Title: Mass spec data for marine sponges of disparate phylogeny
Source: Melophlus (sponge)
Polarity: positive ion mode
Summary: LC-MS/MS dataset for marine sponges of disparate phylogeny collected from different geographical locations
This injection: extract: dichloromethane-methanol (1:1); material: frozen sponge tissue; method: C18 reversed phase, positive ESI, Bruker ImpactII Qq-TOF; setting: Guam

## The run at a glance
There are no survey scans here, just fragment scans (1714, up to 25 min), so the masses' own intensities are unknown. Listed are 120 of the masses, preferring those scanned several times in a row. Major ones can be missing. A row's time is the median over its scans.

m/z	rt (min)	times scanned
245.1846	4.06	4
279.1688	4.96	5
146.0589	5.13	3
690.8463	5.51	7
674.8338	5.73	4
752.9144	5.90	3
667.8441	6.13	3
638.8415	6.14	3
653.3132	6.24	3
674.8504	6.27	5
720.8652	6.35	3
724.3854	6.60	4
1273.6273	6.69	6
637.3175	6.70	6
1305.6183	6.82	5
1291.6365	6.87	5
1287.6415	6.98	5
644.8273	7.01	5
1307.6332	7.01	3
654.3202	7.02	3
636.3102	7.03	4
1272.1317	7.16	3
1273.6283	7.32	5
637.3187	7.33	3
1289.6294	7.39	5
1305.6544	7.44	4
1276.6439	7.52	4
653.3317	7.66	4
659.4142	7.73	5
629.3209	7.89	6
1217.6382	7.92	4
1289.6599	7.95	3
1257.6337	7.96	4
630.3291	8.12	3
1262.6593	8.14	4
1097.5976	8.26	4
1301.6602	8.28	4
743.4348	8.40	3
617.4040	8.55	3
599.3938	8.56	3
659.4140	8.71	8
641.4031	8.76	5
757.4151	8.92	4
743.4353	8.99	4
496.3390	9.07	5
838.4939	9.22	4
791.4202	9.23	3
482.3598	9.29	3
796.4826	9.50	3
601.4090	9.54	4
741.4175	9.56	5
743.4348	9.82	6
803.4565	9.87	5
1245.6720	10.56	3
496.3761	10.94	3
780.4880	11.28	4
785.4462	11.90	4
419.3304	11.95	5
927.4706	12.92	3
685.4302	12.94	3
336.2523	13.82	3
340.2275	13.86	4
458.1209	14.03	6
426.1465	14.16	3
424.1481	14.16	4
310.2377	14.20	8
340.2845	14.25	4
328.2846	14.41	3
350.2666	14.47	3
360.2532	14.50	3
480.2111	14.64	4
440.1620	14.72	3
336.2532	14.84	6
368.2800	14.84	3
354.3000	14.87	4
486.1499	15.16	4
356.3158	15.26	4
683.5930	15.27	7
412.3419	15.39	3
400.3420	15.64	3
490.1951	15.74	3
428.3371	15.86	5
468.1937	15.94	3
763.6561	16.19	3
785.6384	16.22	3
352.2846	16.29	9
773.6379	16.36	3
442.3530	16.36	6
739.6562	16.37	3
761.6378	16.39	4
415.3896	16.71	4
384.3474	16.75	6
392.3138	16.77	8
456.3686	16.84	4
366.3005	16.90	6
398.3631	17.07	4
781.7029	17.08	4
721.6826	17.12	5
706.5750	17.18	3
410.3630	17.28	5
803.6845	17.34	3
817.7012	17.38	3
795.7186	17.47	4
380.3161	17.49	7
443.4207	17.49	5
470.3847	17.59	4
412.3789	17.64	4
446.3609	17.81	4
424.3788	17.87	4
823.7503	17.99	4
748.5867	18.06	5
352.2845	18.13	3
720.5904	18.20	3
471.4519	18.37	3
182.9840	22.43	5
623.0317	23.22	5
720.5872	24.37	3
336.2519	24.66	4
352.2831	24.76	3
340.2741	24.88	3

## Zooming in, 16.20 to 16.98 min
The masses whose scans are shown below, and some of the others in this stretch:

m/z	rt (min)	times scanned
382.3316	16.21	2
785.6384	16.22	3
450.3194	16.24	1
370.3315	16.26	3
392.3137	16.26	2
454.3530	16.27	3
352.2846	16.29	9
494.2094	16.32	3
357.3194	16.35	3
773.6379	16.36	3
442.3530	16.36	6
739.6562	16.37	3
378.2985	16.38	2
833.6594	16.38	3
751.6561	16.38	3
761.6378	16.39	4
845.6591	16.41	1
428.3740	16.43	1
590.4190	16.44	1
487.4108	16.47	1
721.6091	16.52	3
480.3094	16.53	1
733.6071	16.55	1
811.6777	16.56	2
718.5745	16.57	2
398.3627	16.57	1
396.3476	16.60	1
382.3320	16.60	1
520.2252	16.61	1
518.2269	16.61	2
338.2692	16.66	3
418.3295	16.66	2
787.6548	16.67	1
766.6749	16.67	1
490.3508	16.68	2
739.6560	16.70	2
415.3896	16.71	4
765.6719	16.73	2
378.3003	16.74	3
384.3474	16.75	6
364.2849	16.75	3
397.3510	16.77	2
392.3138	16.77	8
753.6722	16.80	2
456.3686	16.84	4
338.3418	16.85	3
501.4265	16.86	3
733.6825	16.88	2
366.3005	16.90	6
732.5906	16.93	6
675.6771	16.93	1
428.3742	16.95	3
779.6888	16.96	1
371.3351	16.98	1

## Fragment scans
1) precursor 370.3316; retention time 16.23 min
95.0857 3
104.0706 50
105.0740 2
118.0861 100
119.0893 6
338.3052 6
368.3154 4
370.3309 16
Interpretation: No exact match. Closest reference: FA 18:1 amide of valine ([M+H]+ 382.3316), shifted by -12.0000 (-C). (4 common, 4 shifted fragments) Formula C22H43NO3, [M+H]+. The link is tentative.
Peaks:
  95.0857 C7H11+
  104.0706 C4H10NO2+
  118.0861 C5H12NO2+
  370.3309 C22H44NO3+ (precursor)

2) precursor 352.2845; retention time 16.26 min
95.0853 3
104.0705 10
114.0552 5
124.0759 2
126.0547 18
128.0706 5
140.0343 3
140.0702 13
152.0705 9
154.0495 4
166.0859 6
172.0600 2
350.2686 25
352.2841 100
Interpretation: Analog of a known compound (CCCCCCCCCCCCCCCC(=O)c1c(O)c(C)n(C)c1O); mass difference -14.0157, -CH2. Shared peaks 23, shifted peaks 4. So [M+H]+ of C21H37NO3. Probably one CH2 fewer (demethylated form or lower homolog); the site is not known. The formula is firmer than the structure.
Peaks:
  95.0853 C7H11+
  114.0552 C5H8NO2+
  124.0759 C7H10NO+
  126.0547 C6H8NO2+
  128.0706 C6H10NO2+
  140.0702 C7H10NO2+
  152.0705 C8H10NO2+
  166.0859 C9H12NO2+
  352.2841 C21H38NO3+ (precursor)

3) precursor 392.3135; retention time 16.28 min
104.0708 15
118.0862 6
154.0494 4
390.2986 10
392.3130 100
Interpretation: Comes out with scan 1, and together they fit one molecule, C22H43NO3, as [M+H]+ there and [M+Na]+ here. So this ion is probably C22H43NNaO3+.
Peaks:
  104.0708 C4H10NO2+
  118.0862 C5H12NO2+
  392.3130 C22H43NNaO3+ (precursor)

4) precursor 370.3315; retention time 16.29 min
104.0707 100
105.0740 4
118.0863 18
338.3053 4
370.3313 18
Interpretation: Ion formula C22H44NO3+; adduct and structure open. (p = 1.00).
Peaks:
  104.0707 C4H10NO2+
  118.0863 C5H12NO2+
  338.3053 C21H40NO2+ (loss of CH4O)
  370.3313 C22H44NO3+ (precursor)

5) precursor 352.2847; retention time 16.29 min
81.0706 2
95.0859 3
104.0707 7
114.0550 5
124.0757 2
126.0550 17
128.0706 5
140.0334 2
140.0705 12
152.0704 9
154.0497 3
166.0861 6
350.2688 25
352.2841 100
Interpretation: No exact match. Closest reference: a known compound, CCCCCCCCCCCCCCCC(=O)c1c(O)c(C)n(C)c1O ([M+H]+ 366.3003), shifted by -14.0157 (-CH2). (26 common, 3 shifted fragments) Likely C21H37NO3, observed as [M+H]+. Most simply one CH2 fewer (demethylated form or lower homolog), position undetermined. The formula is firmer than the structure.
Peaks:
  81.0706 C6H9+
  95.0859 C7H11+
  114.0550 C5H8NO2+
  124.0757 C7H10NO+
  126.0550 C6H8NO2+
  128.0706 C6H10NO2+
  140.0705 C7H10NO2+
  152.0704 C8H10NO2+
  166.0861 C9H12NO2+
  352.2841 C21H38NO3+ (precursor)

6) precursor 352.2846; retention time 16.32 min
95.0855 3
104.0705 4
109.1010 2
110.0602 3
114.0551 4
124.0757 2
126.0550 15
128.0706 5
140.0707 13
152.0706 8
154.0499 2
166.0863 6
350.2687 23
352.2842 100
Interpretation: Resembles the [M+H]+ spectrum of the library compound (CCCCCCCCCCCCCCCC(=O)c1c(O)c(C)n(C)c1O, m/z 366.3003); the precursor differs by -CH2. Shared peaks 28, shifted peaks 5. So [M+H]+ of C21H37NO3. Likely change: one CH2 fewer (demethylated form or lower homolog). Treat the relationship as a lead only.
Peaks:
  95.0855 C7H11+
  109.1010 C8H13+
  110.0602 C6H8NO+
  114.0551 C5H8NO2+
  124.0757 C7H10NO+
  126.0550 C6H8NO2+
  128.0706 C6H10NO2+
  140.0707 C7H10NO2+
  152.0706 C8H10NO2+
  166.0863 C9H12NO2+
  352.2842 C21H38NO3+ (precursor)

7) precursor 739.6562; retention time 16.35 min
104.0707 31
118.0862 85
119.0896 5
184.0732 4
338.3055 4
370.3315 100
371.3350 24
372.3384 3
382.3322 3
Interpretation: Ion formula C44H87N2O6+; adduct and structure open. (p = 0.97).
Peaks:
  104.0707 C4H10NO2+
  118.0862 C5H12NO2+
  370.3315 C22H44NO3+

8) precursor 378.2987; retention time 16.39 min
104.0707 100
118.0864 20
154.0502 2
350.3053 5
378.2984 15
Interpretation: Best ion formula, uncertain: C23H40NO3+. (p = 0.65).
Peaks:
  104.0707 C4H10NO2+
  118.0864 C5H12NO2+
  350.3053 C22H40NO2+ (loss of CO)
  378.2984 C23H40NO3+ (precursor)

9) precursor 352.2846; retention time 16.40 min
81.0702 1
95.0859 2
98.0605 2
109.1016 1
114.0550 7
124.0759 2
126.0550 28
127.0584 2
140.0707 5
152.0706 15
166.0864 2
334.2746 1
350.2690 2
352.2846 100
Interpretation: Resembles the [M+H]+ spectrum of a known compound (CCCCCCCCCCCCCC(=O)c1c(O)c(C)n(C)c1O, m/z 338.2690); the precursor differs by +CH2. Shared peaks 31, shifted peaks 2. That gives C21H37NO3 ([M+H]+). Suggests one more CH2 (methylated form or homolog).
Peaks:
  81.0702 C6H9+
  95.0859 C7H11+
  98.0605 C5H8NO+
  109.1016 C8H13+
  114.0550 C5H8NO2+
  124.0759 C7H10NO+
  126.0550 C6H8NO2+
  140.0707 C7H10NO2+
  152.0706 C8H10NO2+
  166.0864 C9H12NO2+
  334.2746 C21H36NO2+ (loss of H2O)
  352.2846 C21H38NO3+ (precursor)

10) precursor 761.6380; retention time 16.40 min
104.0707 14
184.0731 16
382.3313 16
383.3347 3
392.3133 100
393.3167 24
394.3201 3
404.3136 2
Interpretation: Best ion formula, uncertain: C44H86N2NaO6+. (p = 0.83).
Peaks:
  104.0707 C4H10NO2+
  382.3313 C23H44NO3+

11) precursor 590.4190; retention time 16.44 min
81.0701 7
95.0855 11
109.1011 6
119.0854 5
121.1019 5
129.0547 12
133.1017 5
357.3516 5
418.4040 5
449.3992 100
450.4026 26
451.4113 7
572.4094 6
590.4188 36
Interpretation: Ion formula C31H61NO7P+; adduct and structure open. (p = 0.95). Likely class: Glycerophospholipids.
Peaks:
  81.0701 C6H9+
  95.0855 C7H11+
  109.1011 C8H13+
  119.0854 C9H11+
  121.1019 C9H13+
  129.0547 C6H9O3+
  133.1017 C10H13+
  357.3516 C26H45+
  418.4040 C28H52NO+
  449.3992 C29H53O3+
  451.4113 C29H55O3+
  572.4094 C31H59NO6P+ (loss of H2O)
  590.4188 C31H61NO7P+ (precursor)

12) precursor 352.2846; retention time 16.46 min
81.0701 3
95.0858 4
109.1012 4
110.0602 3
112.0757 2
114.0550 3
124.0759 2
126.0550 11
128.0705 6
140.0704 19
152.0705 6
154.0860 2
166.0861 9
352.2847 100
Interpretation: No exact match. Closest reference: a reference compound, CCCCCCCCCCCC(=O)c1c(O)c(C)n(C)c1O ([M+H]+ 310.2377), shifted by +42.0470 (+C3H6). (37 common, 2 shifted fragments) Likely C21H37NO3, observed as [M+H]+. Suggests C3H6 more (longer chain). The link is tentative.
Peaks:
  81.0701 C6H9+
  95.0858 C7H11+
  109.1012 C8H13+
  110.0602 C6H8NO+
  112.0757 C6H10NO+
  124.0759 C7H10NO+
  126.0550 C6H8NO2+
  128.0705 C6H10NO2+
  140.0704 C7H10NO2+
  152.0705 C8H10NO2+
  154.0860 C8H12NO2+
  166.0861 C9H12NO2+
  352.2847 C21H38NO3+ (precursor)

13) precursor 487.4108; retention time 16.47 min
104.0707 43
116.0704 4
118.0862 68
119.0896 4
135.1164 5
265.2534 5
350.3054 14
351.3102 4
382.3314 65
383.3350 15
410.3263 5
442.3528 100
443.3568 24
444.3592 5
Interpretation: Best ion formula, uncertain: C27H55N2O5+. (p = 0.51).
Peaks:
  104.0707 C4H10NO2+
  118.0862 C5H12NO2+
  135.1164 C10H15+
  265.2534 C18H33O+
  382.3314 C23H44NO3+
  410.3263 C24H44NO4+
  442.3528 C25H48NO5+ (loss of C2H7N)

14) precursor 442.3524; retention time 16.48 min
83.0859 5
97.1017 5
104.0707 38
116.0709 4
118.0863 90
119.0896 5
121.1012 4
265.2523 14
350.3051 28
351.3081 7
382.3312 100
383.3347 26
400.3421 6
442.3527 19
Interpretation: Likely formula C25H47NO5 ([M+H]+, ion C25H48NO5+). (p = 0.72). Likely class: Carboxylic acids and derivatives.
Peaks:
  83.0859 C6H11+
  97.1017 C7H13+
  104.0707 C4H10NO2+
  116.0709 C5H10NO2+
  118.0863 C5H12NO2+
  121.1012 C9H13+
  265.2523 C18H33O+
  350.3051 C22H40NO2+ (loss of C3H8O3)
  382.3312 C23H44NO3+ (loss of C2H4O2)
  400.3421 C23H46NO4+ (loss of C2H2O)
  442.3527 C25H48NO5+ (precursor)

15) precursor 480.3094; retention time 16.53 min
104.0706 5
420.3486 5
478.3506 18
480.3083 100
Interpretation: Best ion formula, uncertain: C25H47KNO5+. This ion alone may not settle the call.

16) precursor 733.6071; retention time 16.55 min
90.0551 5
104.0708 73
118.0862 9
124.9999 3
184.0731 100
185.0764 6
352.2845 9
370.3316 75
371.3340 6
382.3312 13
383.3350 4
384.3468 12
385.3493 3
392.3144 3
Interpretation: By mass alone: 118.0862 C5H12NO2+, 104.0708 C4H10NO2+, 90.0551 C3H8NO2+.

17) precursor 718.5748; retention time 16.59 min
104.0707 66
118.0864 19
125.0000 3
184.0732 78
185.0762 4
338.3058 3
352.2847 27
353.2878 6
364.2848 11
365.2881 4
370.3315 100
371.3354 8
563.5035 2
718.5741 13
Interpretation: ether phosphatidylcholine; PC O-32:1; C40H80NO7P; [M+H]+.
Peaks:
  104.0707 C4H10NO2+
  118.0864 C5H12NO2+
  184.0732 C5H15NO4P+
  352.2847 C21H38NO3+
  364.2848 C22H38NO3+
  370.3315 C22H44NO3+
  718.5741 C40H81NO7P+ (precursor)

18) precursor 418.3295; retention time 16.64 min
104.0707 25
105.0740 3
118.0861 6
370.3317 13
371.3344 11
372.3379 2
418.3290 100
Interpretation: Likely formula C24H45NO3 ([M+Na]+, ion C24H45NNaO3+). (p = 0.81). Likely class: Carboxylic acids and derivatives. This ion alone may not settle the call.
Peaks:
  104.0707 C4H10NO2+
  118.0861 C5H12NO2+
  370.3317 C22H44NO3+ (loss of C2HNa)
  418.3290 C24H45NNaO3+ (precursor)

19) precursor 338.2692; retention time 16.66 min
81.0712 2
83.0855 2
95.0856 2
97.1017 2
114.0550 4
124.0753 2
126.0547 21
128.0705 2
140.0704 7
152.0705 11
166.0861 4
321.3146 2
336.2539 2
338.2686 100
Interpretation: [M+H]+ of C20H35NO3; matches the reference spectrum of CCCCCCCCCCCCCC(=O)c1c(O)c(C)n(C)c1O. Chain isomers are possible.
Peaks:
  83.0855 C6H11+
  95.0856 C7H11+
  97.1017 C7H13+
  114.0550 C5H8NO2+
  124.0753 C7H10NO+
  126.0547 C6H8NO2+
  128.0705 C6H10NO2+
  140.0704 C7H10NO2+
  152.0705 C8H10NO2+
  166.0861 C9H12NO2+
  338.2686 C20H36NO3+ (precursor)

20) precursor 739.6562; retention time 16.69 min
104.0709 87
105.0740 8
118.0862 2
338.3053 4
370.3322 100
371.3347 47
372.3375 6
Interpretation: Ion formula C44H87N2O6+; adduct and structure open. (p = 0.97).
Peaks:
  104.0709 C4H10NO2+
  370.3322 C22H44NO3+

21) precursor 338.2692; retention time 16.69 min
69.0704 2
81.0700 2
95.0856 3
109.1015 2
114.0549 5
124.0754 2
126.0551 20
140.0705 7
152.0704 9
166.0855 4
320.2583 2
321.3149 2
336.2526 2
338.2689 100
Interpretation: C20H35NO3, [M+H]+: CCCCCCCCCCCCCC(=O)c1c(O)c(C)n(C)c1O or an isomer (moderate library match). Chain isomers are possible.
Peaks:
  69.0704 C5H9+
  81.0700 C6H9+
  95.0856 C7H11+
  109.1015 C8H13+
  114.0549 C5H8NO2+
  124.0754 C7H10NO+
  126.0551 C6H8NO2+
  140.0705 C7H10NO2+
  152.0704 C8H10NO2+
  166.0855 C9H12NO2+
  320.2583 C20H34NO2+ (loss of H2O)
  338.2689 C20H36NO3+ (precursor)

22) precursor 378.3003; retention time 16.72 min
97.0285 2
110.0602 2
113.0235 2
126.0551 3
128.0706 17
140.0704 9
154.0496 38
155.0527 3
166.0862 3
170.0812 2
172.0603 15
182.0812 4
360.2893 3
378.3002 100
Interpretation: Ion formula C23H40NO3+; adduct and structure open. (p = 0.99). Likely class: Pyrrolidines.
Peaks:
  97.0285 C5H5O2+
  110.0602 C6H8NO+
  113.0235 C5H5O3+
  126.0551 C6H8NO2+
  128.0706 C6H10NO2+
  140.0704 C7H10NO2+
  154.0496 C7H8NO3+
  166.0862 C9H12NO2+
  170.0812 C8H12NO3+
  182.0812 C9H12NO3+
  360.2893 C23H38NO2+ (loss of H2O)
  378.3002 C23H40NO3+ (precursor)

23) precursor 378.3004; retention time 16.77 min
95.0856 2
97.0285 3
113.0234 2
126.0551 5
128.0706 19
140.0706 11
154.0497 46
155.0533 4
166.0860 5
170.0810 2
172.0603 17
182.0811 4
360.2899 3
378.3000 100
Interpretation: Ion formula C23H40NO3+; adduct and structure open. (p = 0.99). Likely class: Pyrrolidines.
Peaks:
  95.0856 C7H11+
  97.0285 C5H5O2+
  113.0234 C5H5O3+
  126.0551 C6H8NO2+
  128.0706 C6H10NO2+
  140.0706 C7H10NO2+
  154.0497 C7H8NO3+
  166.0860 C9H12NO2+
  170.0810 C8H12NO3+
  182.0811 C9H12NO3+
  360.2899 C23H38NO2+ (loss of H2O)
  378.3000 C23H40NO3+ (precursor)

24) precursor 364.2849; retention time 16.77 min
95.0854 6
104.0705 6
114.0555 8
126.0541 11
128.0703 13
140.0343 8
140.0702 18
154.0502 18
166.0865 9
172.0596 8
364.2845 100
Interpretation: Best ion formula, uncertain: C22H38NO3+. (p = 0.86).
Peaks:
  95.0854 C7H11+
  104.0705 C4H10NO2+
  114.0555 C5H8NO2+
  126.0541 C6H8NO2+
  128.0703 C6H10NO2+
  140.0343 C6H6NO3+
  140.0702 C7H10NO2+
  154.0502 C7H8NO3+
  166.0865 C9H12NO2+
  364.2845 C22H38NO3+ (precursor)

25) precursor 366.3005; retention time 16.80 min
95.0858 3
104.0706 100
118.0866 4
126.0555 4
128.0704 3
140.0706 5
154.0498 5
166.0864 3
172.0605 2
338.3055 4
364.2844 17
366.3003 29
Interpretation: Ion formula C22H40NO3+; adduct and structure open. Possibly formed in the source. (p = 1.00).
Peaks:
  104.0706 C4H10NO2+
  118.0866 C5H12NO2+
  140.0706 C7H10NO2+
  154.0498 C7H8NO3+
  366.3003 C22H40NO3+ (precursor)

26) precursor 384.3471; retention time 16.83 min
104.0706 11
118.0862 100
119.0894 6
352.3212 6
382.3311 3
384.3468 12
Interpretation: Ion formula C23H46NO3+; adduct and structure open. (p = 1.00). Likely class: Carboxylic acids and derivatives.
Peaks:
  104.0706 C4H10NO2+
  118.0862 C5H12NO2+
  352.3212 C22H42NO2+ (loss of CH4O)
  384.3468 C23H46NO3+ (precursor)

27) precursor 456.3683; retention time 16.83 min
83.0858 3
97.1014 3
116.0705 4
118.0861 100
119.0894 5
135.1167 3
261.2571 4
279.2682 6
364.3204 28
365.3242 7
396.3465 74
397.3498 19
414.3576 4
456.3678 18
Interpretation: Ion formula C26H50NO5+; adduct and structure open. (p = 0.94). Likely class: Carboxylic acids and derivatives.
Peaks:
  116.0705 C5H10NO2+
  118.0861 C5H12NO2+
  279.2682 C19H35O+
  364.3204 C23H42NO2+ (loss of C3H8O3)
  396.3465 C24H46NO3+ (loss of C2H4O2)
  456.3678 C26H50NO5+ (precursor)

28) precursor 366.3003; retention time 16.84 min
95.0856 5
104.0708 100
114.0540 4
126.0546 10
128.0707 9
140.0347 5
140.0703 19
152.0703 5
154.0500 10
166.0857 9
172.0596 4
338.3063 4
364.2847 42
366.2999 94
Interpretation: Ion formula C22H40NO3+; adduct and structure open. Possibly formed in the source. (p = 1.00).
Peaks:
  95.0856 C7H11+
  104.0708 C4H10NO2+
  114.0540 C5H8NO2+
  126.0546 C6H8NO2+
  128.0707 C6H10NO2+
  140.0347 C6H6NO3+
  140.0703 C7H10NO2+
  152.0703 C8H10NO2+
  154.0500 C7H8NO3+
  166.0857 C9H12NO2+
  338.3063 C21H40NO2+ (loss of CO)
  366.2999 C22H40NO3+ (precursor)

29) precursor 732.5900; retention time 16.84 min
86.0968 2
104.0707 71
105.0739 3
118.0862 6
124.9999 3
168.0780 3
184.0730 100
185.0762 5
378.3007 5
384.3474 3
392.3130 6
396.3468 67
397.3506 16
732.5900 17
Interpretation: ether phosphatidylcholine; PC O-33:1; C41H82NO7P; [M+H]+.
Peaks:
  104.0707 C4H10NO2+
  118.0862 C5H12NO2+
  184.0730 C5H15NO4P+
  378.3007 C23H40NO3+
  392.3130 C24H42NO3+
  396.3468 C24H46NO3+
  732.5900 C41H83NO7P+ (precursor)

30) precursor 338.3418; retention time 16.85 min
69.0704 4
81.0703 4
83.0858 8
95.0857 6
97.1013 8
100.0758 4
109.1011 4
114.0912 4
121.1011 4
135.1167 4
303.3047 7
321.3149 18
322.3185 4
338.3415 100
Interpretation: Likely formula C22H43NO ([M+H]+, ion C22H44NO+). (p = 0.98). Likely class: Fatty Acyls.
Peaks:
  69.0704 C5H9+
  81.0703 C6H9+
  83.0858 C6H11+
  95.0857 C7H11+
  97.1013 C7H13+
  100.0758 C5H10NO+
  109.1011 C8H13+
  114.0912 C6H12NO+
  121.1011 C9H13+
  135.1167 C10H15+
  303.3047 C22H39+ (loss of H2O + NH3)
  321.3149 C22H41O+ (loss of NH3)
  338.3415 C22H44NO+ (precursor)

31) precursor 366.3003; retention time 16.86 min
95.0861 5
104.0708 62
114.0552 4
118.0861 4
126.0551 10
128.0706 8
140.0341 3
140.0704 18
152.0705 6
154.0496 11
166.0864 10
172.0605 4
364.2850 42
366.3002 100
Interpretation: Ion formula C22H40NO3+; adduct and structure open. Possibly formed in the source. (p = 1.00).
Peaks:
  95.0861 C7H11+
  104.0708 C4H10NO2+
  114.0552 C5H8NO2+
  118.0861 C5H12NO2+
  126.0551 C6H8NO2+
  128.0706 C6H10NO2+
  140.0341 C6H6NO3+
  140.0704 C7H10NO2+
  152.0705 C8H10NO2+
  154.0496 C7H8NO3+
  166.0864 C9H12NO2+
  366.3002 C22H40NO3+ (precursor)

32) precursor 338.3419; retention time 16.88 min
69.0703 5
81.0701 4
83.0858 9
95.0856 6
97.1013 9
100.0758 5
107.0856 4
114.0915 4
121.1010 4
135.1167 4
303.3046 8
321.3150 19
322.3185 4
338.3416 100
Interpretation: Ion formula C22H44NO+; adduct and structure open. (p = 1.00). Likely class: Fatty Acyls.
Peaks:
  69.0703 C5H9+
  81.0701 C6H9+
  83.0858 C6H11+
  95.0856 C7H11+
  97.1013 C7H13+
  100.0758 C5H10NO+
  107.0856 C8H11+
  114.0915 C6H12NO+
  121.1010 C9H13+
  135.1167 C10H15+
  303.3046 C22H39+ (loss of H2O + NH3)
  321.3150 C22H41O+ (loss of NH3)
  338.3416 C22H44NO+ (precursor)

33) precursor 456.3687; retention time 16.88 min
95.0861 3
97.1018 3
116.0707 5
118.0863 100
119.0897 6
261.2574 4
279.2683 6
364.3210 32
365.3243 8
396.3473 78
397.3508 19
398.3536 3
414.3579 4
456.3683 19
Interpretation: Ion formula C26H50NO5+; adduct and structure open. (p = 0.94). Likely class: Carboxylic acids and derivatives.
Peaks:
  116.0707 C5H10NO2+
  118.0863 C5H12NO2+
  279.2683 C19H35O+
  364.3210 C23H42NO2+ (loss of C3H8O3)
  396.3473 C24H46NO3+ (loss of C2H4O2)
  414.3579 C24H48NO4+ (loss of C2H2O)
  456.3683 C26H50NO5+ (precursor)

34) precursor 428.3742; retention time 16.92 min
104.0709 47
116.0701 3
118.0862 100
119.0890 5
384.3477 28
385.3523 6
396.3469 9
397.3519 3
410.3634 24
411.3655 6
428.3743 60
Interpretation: Ion formula C25H50NO4+; adduct and structure open. (p = 1.00).
Peaks:
  104.0709 C4H10NO2+
  118.0862 C5H12NO2+
  384.3477 C23H46NO3+ (loss of C2H4O)
  396.3469 C24H46NO3+ (loss of CH4O)
  410.3634 C25H48NO3+ (loss of H2O)
  428.3743 C25H50NO4+ (precursor)

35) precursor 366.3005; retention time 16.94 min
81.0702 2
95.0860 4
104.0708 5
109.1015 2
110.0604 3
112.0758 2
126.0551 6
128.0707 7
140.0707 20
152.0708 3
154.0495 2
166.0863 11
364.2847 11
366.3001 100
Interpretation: [M+H]+ of C22H39NO3; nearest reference CCCCCCCCCCCCCCCC(=O)c1c(O)c(C)n(C)c1O, or a close isomer. Branching and double-bond position are not determined by this spectrum.
Peaks:
  81.0702 C6H9+
  95.0860 C7H11+
  109.1015 C8H13+
  110.0604 C6H8NO+
  112.0758 C6H10NO+
  126.0551 C6H8NO2+
  128.0707 C6H10NO2+
  140.0707 C7H10NO2+
  152.0708 C8H10NO2+
  166.0863 C9H12NO2+
  366.3001 C22H40NO3+ (precursor)

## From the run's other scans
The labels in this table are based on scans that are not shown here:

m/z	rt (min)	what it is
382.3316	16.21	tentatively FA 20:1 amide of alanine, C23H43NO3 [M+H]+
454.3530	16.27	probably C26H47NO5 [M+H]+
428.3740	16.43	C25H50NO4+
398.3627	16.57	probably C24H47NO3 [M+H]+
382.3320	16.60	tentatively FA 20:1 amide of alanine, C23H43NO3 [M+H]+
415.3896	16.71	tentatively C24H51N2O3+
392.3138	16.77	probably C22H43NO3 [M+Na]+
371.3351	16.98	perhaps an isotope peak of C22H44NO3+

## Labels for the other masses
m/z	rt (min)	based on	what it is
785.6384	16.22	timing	probably [2M+Na]+ of the molecule that gives 382.3316 (tentatively FA 20:1 amide of alanine)
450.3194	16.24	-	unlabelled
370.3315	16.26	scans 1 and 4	probably C22H43NO3 [M+H]+
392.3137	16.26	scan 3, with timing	probably [M+Na]+ of the molecule that gives 370.3315 (C22H43NO3)
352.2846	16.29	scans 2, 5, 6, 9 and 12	probably C21H37NO3 [M+H]+
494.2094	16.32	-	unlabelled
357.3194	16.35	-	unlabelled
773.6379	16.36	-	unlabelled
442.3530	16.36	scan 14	probably C25H47NO5 [M+H]+
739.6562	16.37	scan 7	C44H87N2O6+
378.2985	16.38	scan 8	tentatively C23H40NO3+
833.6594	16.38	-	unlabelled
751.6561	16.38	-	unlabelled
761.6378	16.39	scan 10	tentatively C44H86N2NaO6+
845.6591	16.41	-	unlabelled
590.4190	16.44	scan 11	C31H61NO7P+
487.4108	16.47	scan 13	tentatively C27H55N2O5+
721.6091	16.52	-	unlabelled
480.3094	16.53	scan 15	tentatively C25H47KNO5+
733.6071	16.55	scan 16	unlabelled
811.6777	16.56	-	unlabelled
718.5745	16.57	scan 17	PC O-32:1, C40H80NO7P [M+H]+
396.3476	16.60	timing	probably [M+H]+ of the molecule that gives 418.3295 (C24H45NO3)
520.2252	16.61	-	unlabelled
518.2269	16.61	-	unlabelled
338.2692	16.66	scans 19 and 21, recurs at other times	putatively CCCCCCCCCCCCCC(=O)c1c(O)c(C)n(C)c1O or an isomer, C20H35NO3 [M+H]+ (perhaps background, or a peak's tail)
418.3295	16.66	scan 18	probably C24H45NO3 [M+Na]+
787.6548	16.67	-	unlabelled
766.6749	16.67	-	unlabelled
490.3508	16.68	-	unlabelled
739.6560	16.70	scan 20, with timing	probably [2M+H]+ of the molecule that gives 392.3138 (C22H43NO3)
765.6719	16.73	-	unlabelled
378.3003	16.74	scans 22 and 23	C23H40NO3+
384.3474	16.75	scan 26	C23H46NO3+
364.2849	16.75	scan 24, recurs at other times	tentatively C22H38NO3+ (perhaps background, or a peak's tail)
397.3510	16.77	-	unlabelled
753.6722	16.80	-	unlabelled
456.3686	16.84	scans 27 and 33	C26H50NO5+
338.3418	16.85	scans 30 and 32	probably C22H43NO [M+H]+
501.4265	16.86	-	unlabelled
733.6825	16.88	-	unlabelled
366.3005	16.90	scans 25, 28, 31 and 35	tentatively CCCCCCCCCCCCCCCC(=O)c1c(O)c(C)n(C)c1O or an isomer, C22H39NO3 [M+H]+
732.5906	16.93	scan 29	PC O-33:1, C41H82NO7P [M+H]+
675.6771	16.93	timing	probably [2M+H]+ of the molecule that gives 338.3418 (C22H43NO)
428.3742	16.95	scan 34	C25H50NO4+
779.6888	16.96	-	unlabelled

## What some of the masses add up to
- At 16.21 min, 2 masses probably come from one molecule, tentatively FA 20:1 amide of alanine (C23H43NO3): 382.3316 [M+H]+ and 785.6384 [2M+Na]+.
- At 16.26 min, 2 masses probably come from one molecule, C22H43NO3: 370.3315 [M+H]+ and 392.3137 [M+Na]+.
- At 16.66 min, 2 masses probably come from one molecule, C24H45NO3: 418.3295 [M+Na]+ and 396.3476 [M+H]+.
- At 16.77 min, 2 masses probably come from one molecule, C22H43NO3: 392.3138 [M+Na]+ and 739.6560 [2M+H]+.
- At 16.85 min, 2 masses probably come from one molecule, C22H43NO: 338.3418 [M+H]+ and 675.6771 [2M+H]+.